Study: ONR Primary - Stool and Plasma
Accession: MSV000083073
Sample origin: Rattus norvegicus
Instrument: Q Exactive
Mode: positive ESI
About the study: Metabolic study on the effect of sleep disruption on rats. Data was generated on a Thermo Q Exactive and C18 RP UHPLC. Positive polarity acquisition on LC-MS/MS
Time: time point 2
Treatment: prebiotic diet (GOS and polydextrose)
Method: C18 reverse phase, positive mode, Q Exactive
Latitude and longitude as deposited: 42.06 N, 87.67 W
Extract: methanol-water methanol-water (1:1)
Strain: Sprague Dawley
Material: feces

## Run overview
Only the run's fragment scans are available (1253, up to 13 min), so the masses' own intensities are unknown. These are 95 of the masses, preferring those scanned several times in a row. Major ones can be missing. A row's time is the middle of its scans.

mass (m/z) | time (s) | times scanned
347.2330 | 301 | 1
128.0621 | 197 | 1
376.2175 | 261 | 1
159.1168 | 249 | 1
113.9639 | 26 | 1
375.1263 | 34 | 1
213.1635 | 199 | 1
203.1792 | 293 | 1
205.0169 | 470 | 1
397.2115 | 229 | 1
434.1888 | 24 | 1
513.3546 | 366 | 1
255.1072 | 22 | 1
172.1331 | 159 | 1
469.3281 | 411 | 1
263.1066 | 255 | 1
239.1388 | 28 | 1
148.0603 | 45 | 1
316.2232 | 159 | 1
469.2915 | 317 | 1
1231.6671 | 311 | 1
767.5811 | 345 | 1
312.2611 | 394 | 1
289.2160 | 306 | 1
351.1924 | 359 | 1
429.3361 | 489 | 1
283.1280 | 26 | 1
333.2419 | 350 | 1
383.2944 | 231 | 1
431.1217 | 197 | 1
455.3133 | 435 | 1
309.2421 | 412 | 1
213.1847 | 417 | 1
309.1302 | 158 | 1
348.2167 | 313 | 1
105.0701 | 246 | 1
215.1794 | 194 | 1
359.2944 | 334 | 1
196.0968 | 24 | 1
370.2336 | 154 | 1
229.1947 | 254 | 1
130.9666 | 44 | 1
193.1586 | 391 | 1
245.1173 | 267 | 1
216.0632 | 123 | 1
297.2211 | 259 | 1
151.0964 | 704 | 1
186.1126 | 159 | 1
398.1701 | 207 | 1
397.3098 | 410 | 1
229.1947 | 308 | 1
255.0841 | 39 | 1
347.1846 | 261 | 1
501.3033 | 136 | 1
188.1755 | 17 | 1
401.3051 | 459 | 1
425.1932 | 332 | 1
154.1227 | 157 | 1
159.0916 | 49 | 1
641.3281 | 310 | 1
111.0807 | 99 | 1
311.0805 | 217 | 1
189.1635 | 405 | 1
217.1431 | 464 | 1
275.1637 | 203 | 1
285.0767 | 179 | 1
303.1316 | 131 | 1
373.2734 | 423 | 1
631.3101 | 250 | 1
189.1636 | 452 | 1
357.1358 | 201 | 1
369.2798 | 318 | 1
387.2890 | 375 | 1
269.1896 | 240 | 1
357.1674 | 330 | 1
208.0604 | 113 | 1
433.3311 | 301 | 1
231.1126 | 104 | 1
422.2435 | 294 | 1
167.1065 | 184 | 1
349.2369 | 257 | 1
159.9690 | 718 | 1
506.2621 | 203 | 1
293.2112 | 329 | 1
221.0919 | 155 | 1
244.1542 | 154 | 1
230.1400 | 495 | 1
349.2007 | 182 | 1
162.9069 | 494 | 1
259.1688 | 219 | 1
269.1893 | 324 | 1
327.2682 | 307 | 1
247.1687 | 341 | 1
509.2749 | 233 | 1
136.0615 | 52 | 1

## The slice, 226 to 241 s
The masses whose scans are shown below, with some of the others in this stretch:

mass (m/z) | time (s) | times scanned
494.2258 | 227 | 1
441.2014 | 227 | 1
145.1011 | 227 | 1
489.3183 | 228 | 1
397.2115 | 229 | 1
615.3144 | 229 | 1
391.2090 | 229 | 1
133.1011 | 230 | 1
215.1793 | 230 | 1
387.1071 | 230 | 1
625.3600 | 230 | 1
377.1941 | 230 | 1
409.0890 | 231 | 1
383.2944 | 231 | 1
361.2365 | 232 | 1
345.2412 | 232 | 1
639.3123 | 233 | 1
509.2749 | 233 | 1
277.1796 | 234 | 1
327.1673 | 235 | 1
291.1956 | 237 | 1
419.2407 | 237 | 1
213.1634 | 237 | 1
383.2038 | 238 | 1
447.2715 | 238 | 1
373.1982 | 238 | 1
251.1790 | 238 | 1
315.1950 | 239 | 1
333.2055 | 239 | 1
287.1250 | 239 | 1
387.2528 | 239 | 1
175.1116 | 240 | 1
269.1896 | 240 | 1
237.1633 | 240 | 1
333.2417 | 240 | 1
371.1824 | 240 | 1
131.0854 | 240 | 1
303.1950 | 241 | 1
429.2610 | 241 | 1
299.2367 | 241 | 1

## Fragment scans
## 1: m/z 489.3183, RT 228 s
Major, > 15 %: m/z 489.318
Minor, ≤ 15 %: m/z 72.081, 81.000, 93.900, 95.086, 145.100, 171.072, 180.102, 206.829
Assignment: Best ion formula, uncertain: C27H46NaO6+. This scan alone may not settle the call.

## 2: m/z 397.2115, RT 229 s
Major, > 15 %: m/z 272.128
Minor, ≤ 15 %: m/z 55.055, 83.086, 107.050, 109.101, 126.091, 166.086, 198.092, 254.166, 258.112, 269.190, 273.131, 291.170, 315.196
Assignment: Formula candidates: C23H29N2O4+ 0.61. Top candidate: [M+H]+ of C23H28N2O4. If C23H29N2O4+: assigned product ions: 315.196 C20H27O3+, 272.128 C16H18NO3+, 269.190 C19H25O+, 258.112 C15H16NO3+, 166.086 C9H12NO2+, 126.091 C7H12NO+, 83.086 C6H11+.

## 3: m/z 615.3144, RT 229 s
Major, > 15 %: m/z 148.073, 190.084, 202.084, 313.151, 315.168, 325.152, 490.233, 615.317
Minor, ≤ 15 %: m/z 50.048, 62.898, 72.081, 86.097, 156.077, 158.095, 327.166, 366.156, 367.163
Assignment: [M+Na]+ of C33H44N4O6; best candidate, uncertain: Urobilinogen, CCC1=C(C)C(Cc2[nH]c(Cc3[nH]c(CC4NC(=O)C(C)=C4CC)c(C)c3CCC(=O)O)c(CCC(=O)O)c2C)NC1=O. Class: Tetrapyrroles and derivatives.
Ranked candidates for C33H44N4O6 [M+Na]+: Urobilinogen, CCC1=C(C)C(Cc2[nH]c(Cc3[nH]c(CC4NC(=O)C(C)=C4CC)c(C)c3CCC(=O)O)c(CCC(=O)O)c2C)NC1=O, p=67%; CCC1=C(C)C(Cc2[nH]c(Cc3[nH]c(CC4NC(=O)C(CC)=C4C)c(C)c3CCC(=O)O)c(CCC(=O)O)c2C)NC1=O, p=8%; something else, p=25%
Annotated peaks: 615.317 = precursor; 366.156 = C19H23N2NaO4+•; 327.166 = C14H23N4O5+; 325.152 = C17H22N2NaO3+; 313.151 = C13H21N4O5+; 202.084 = C10H13NNaO2+; 190.084 = C9H13NNaO2+; 158.095 = C9H13NNa+; 156.077 = C6H10N3O2+; 148.073 = C7H11NNaO+; 86.097 = C5H12N+; 72.081 = C4H10N+

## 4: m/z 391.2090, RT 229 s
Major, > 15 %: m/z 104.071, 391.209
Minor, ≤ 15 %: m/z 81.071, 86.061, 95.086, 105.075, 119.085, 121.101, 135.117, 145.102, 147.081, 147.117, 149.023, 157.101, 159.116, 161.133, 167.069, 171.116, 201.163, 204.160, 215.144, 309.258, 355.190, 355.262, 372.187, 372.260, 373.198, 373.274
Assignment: C20H32NaO6+; most likely C20H32O6 as [M+Na]+. No structure assigned.

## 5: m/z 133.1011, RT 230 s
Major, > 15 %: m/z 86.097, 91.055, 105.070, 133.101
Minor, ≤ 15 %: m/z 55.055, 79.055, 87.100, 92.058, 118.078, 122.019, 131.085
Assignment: Neutral losses: C2H4 to 105.070, C3H6 to 91.055. By mass alone: 131.085 C10H11+, 105.070 C8H9+, 91.055 C7H7+. Commonly read as 91.055 (benzyl or tropylium), though other structures fit.

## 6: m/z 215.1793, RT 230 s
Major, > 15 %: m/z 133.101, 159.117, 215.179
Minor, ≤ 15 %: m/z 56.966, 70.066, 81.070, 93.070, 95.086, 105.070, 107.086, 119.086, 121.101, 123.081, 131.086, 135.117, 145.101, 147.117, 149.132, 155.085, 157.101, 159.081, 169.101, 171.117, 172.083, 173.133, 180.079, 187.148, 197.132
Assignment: Neutral losses: C2H4 to 187.148, C3H6 to 173.133, C4H8 to 159.117, C5H8 to 147.117. By mass alone: 173.133 C13H17+, 171.117 C13H15+, 159.117 C12H15+, 149.132 C11H17+, 147.117 C11H15+, 145.101 C11H13+, 135.117 C10H15+, 133.101 C10H13+, 131.086 C10H11+, 121.101 C9H13+, 119.086 C9H11+, 107.086 C8H11+, 105.070 C8H9+, 95.086 C7H11+, 93.070 C7H9+, 81.070 C6H9+.

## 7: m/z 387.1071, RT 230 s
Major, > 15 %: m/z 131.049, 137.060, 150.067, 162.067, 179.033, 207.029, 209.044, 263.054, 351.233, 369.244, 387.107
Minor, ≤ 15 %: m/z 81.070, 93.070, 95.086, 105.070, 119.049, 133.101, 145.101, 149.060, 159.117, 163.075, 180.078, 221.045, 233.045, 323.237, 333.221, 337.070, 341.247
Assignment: C20H19O8+; most likely C20H18O8 as [M+H]+. No structure assigned.
Ranked candidates for C20H18O8 [M+H]+: Cleomiscosin B, COc1cc(C2Oc3c(c(OC)cc4ccc(=O)oc34)OC2CO)ccc1O, p=13%; Cleomiscosin A, COc1cc(C2Oc3c(OC)cc4ccc(=O)oc4c3OC2CO)ccc1O, p=12%; something else, p=75%
Annotated peaks: 387.107 = precursor; 337.070 = C19H13O6+; 263.054 = C13H11O6+; 233.045 = C12H9O5+; 221.045 = C11H9O5+; 209.044 = C10H9O5+; 207.029 = C10H7O5+; 180.078 = C10H12O3+•; 179.033 = C9H7O4+; 163.075 = C10H11O2+; 162.067 = C10H10O2+•; 159.117 = C12H15+; 150.067 = C9H10O2+•; 149.060 = C9H9O2+; 145.101 = C11H13+; 137.060 = C8H9O2+; 133.101 = C10H13+; 131.049 = C9H7O+; 119.049 = C8H7O+; 105.070 = C8H9+; 95.086 = C7H11+; 93.070 = C7H9+; 81.070 = C6H9+

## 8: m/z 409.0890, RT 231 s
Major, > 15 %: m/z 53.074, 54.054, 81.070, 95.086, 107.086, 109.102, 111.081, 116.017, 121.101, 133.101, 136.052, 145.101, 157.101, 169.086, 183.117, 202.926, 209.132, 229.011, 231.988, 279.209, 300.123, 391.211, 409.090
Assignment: Appears at about the same time as scan 7, and the two masses fit one molecule, C20H18O8, as [M+H]+ there and [M+Na]+ here. The ion is then C20H18NaO8+.
Annotated peaks: 409.090 = precursor; 229.011 = C10H6NaO5+; 209.132 = C16H17+; 183.117 = C14H15+; 169.086 = C9H13O3+; 157.101 = C12H13+; 145.101 = C11H13+; 136.052 = C8H8O2+•; 133.101 = C10H13+; 121.101 = C9H13+; 111.081 = C7H11O+; 109.102 = C8H13+; 107.086 = C8H11+; 95.086 = C7H11+; 81.070 = C6H9+

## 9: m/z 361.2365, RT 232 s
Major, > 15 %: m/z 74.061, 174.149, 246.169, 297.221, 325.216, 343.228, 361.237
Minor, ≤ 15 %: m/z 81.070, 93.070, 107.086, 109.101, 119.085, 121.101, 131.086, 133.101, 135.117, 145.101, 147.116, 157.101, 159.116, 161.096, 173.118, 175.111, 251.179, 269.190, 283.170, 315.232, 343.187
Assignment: Best ion formula, uncertain: C22H33O4+.

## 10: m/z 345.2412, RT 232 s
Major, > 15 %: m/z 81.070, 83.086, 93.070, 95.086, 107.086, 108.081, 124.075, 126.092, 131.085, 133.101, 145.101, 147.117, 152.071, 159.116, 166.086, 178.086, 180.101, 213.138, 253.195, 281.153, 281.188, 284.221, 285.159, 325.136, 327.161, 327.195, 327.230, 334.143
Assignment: The ion is C22H33O3+. This scan alone may not settle the call.

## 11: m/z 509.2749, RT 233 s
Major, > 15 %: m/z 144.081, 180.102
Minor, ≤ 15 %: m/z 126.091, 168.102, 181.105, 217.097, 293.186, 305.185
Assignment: Best ion formula, uncertain: C28H37N4O5+. Another ion of the same compound would help confirm this.
Annotated peaks: 293.186 = C16H25N2O3+; 217.097 = C12H13N2O2+; 180.102 = C10H14NO2+; 168.102 = C9H14NO2+; 144.081 = C10H10N+

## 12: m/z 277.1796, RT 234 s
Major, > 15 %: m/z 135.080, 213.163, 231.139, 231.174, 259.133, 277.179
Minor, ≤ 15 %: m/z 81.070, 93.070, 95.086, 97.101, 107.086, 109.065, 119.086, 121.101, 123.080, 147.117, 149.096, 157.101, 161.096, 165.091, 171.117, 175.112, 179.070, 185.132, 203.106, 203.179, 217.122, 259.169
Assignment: C17H25O3+; most likely C17H24O3 as [M+H]+. No structure assigned.
Ranked candidates for C17H24O3 [M+H]+: 13-Keto-8(14)-Podocarpen-18-oic acid, CC1(C(=O)O)CCCC2(C)C3CCC(=O)C=C3CCC12, p=48%; something else, p=52%
Annotated peaks: 277.179 = precursor; 259.169 = C17H23O2+; 231.174 = C16H23O+; 217.122 = C14H17O2+; 213.163 = C16H21+; 203.179 = C15H23+; 203.106 = C13H15O2+; 185.132 = C14H17+; 179.070 = C10H11O3+; 175.112 = C12H15O+; 171.117 = C13H15+; 165.091 = C10H13O2+; 161.096 = C11H13O+; 157.101 = C12H13+; 149.096 = C10H13O+; 147.117 = C11H15+; 135.080 = C9H11O+; 123.080 = C8H11O+; 121.101 = C9H13+; 119.086 = C9H11+; 109.065 = C7H9O+; 107.086 = C8H11+; 97.101 = C7H13+; 95.086 = C7H11+; 93.070 = C7H9+; 81.070 = C6H9+

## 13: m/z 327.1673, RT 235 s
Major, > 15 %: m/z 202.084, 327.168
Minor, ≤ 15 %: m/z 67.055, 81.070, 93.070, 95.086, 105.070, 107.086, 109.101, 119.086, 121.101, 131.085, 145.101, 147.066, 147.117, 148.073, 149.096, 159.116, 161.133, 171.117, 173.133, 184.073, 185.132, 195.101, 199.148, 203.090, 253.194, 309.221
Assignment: Best ion formula, uncertain: C17H24N2NaO3+. This scan alone may not settle the call.
Annotated peaks: 327.168 = precursor; 202.084 = C10H13NNaO2+; 161.133 = C12H17+; 159.116 = C12H15+; 148.073 = C7H11NNaO+

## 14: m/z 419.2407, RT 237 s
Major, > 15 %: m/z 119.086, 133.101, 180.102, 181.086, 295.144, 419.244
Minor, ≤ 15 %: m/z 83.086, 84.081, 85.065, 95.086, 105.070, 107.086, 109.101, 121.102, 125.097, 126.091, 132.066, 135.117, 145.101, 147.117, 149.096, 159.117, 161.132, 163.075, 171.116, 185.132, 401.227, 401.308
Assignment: Best ion formula, uncertain: C22H36NaO6+. Another ion of the same compound would help confirm this.
Annotated peaks: 419.244 = precursor; 181.086 = C10H13O3+; 171.116 = C13H15+; 163.075 = C10H11O2+; 161.132 = C12H17+; 159.117 = C12H15+; 149.096 = C10H13O+; 147.117 = C11H15+; 145.101 = C11H13+; 135.117 = C10H15+; 133.101 = C10H13+; 125.097 = C8H13O+; 121.102 = C9H13+; 119.086 = C9H11+; 109.101 = C8H13+; 107.086 = C8H11+; 105.070 = C8H9+; 95.086 = C7H11+; 85.065 = C5H9O+; 83.086 = C6H11+

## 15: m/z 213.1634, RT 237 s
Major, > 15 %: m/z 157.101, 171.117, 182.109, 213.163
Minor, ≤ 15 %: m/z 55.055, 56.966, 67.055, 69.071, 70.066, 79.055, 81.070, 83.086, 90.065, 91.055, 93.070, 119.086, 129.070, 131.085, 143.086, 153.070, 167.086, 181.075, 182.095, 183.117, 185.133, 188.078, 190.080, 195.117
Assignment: Neutral losses: C2H4 to 185.133, C3H6 to 171.117, C4H8 to 157.101. By mass alone: 171.117 C13H15+, 157.101 C12H13+, 143.086 C11H11+, 131.085 C10H11+, 129.070 C10H9+, 119.086 C9H11+, 93.070 C7H9+, 91.055 C7H7+, 83.086 C6H11+, 81.070 C6H9+, 79.055 C6H7+, 67.055 C5H7+.

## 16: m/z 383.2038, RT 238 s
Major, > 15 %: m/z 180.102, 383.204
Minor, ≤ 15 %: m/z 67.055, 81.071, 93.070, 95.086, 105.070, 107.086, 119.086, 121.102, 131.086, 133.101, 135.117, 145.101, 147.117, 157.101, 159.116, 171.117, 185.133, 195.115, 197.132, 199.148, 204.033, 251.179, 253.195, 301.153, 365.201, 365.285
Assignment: Best ion formula, uncertain: C24H31O2S+.
Annotated peaks: 383.204 = precursor; 253.195 = C19H25+; 251.179 = C19H23+; 199.148 = C15H19+; 197.132 = C15H17+; 185.133 = C14H17+; 171.117 = C13H15+; 159.116 = C12H15+; 157.101 = C12H13+; 147.117 = C11H15+; 145.101 = C11H13+; 135.117 = C10H15+; 133.101 = C10H13+; 131.086 = C10H11+; 121.102 = C9H13+; 119.086 = C9H11+; 107.086 = C8H11+; 105.070 = C8H9+; 95.086 = C7H11+; 93.070 = C7H9+; 81.071 = C6H9+; 67.055 = C5H7+

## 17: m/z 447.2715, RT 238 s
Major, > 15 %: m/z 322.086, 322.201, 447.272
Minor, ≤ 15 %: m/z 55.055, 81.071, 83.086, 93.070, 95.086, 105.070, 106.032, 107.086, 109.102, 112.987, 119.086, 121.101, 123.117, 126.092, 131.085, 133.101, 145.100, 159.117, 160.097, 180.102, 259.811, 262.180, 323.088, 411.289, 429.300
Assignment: C24H40NaO6+; most likely C24H40O6 as [M+Na]+. No structure assigned.

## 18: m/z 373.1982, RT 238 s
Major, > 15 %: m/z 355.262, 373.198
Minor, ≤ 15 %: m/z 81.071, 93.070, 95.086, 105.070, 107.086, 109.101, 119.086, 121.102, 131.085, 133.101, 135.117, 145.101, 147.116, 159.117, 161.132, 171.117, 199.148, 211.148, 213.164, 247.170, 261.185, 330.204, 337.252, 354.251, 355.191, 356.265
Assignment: C20H30NaO5+; most likely C20H30O5 as [M+Na]+. No structure assigned.
Annotated peaks: 373.198 = precursor; 261.185 = C17H25O2+; 247.170 = C16H23O2+; 213.164 = C16H21+; 211.148 = C16H19+; 199.148 = C15H19+; 171.117 = C13H15+; 161.132 = C12H17+; 159.117 = C12H15+; 147.116 = C11H15+; 145.101 = C11H13+; 135.117 = C10H15+; 133.101 = C10H13+; 131.085 = C10H11+; 121.102 = C9H13+; 119.086 = C9H11+; 109.101 = C8H13+; 107.086 = C8H11+; 105.070 = C8H9+; 95.086 = C7H11+; 93.070 = C7H9+; 81.071 = C6H9+

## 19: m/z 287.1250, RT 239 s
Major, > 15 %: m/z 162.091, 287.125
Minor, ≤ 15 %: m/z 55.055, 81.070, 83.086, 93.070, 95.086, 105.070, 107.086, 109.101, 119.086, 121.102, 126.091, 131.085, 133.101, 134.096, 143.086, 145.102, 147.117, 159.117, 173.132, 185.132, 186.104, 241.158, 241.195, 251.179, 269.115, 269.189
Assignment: C15H20NaO4+; most likely C15H20O4 as [M+Na]+. No structure assigned.

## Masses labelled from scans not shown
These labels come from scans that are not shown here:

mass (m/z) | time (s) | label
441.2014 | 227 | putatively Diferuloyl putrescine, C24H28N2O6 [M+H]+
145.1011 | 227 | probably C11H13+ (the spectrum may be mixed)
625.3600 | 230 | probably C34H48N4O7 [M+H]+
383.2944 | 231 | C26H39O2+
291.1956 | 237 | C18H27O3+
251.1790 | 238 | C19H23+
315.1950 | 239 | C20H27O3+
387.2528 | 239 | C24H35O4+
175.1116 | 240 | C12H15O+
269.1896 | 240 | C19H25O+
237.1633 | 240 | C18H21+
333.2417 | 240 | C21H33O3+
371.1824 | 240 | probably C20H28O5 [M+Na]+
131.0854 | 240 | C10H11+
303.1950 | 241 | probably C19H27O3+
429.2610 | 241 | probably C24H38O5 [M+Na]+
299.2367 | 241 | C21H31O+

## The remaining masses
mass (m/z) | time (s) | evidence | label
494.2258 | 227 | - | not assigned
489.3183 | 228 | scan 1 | tentatively C27H46NaO6+
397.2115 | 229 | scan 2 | not assigned
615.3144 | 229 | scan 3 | tentatively Urobilinogen, C33H44N4O6 [M+Na]+
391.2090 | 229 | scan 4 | probably C20H32O6 [M+Na]+
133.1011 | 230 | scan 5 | not assigned
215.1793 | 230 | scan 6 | not assigned
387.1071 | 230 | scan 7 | probably C20H18O8 [M+H]+
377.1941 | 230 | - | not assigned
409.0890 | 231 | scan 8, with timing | probably [M+Na]+ of the molecule that gives 387.1071 (C20H18O8)
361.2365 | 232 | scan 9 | tentatively C22H33O4+
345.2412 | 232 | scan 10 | probably C22H33O3+
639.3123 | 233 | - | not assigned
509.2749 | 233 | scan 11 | tentatively C28H37N4O5+
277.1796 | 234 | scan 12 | probably C17H24O3 [M+H]+
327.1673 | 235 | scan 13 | tentatively C17H24N2NaO3+
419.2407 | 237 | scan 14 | tentatively C22H36NaO6+
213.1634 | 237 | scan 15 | not assigned
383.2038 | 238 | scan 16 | tentatively C24H31O2S+
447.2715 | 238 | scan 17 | probably C24H40O6 [M+Na]+
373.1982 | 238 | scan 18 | probably C20H30O5 [M+Na]+
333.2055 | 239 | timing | probably [M+H-H2O]+ of the molecule that gives 373.1982 (C20H30O5)
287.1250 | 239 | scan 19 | probably C15H20O4 [M+Na]+

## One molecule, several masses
- At 230 s, 2 masses probably come from one molecule, C20H18O8: 387.1071 [M+H]+ and 409.0890 [M+Na]+.
- At 238 s, 2 masses probably come from one molecule, C20H30O5: 373.1982 [M+Na]+ and 333.2055 [M+H-H2O]+.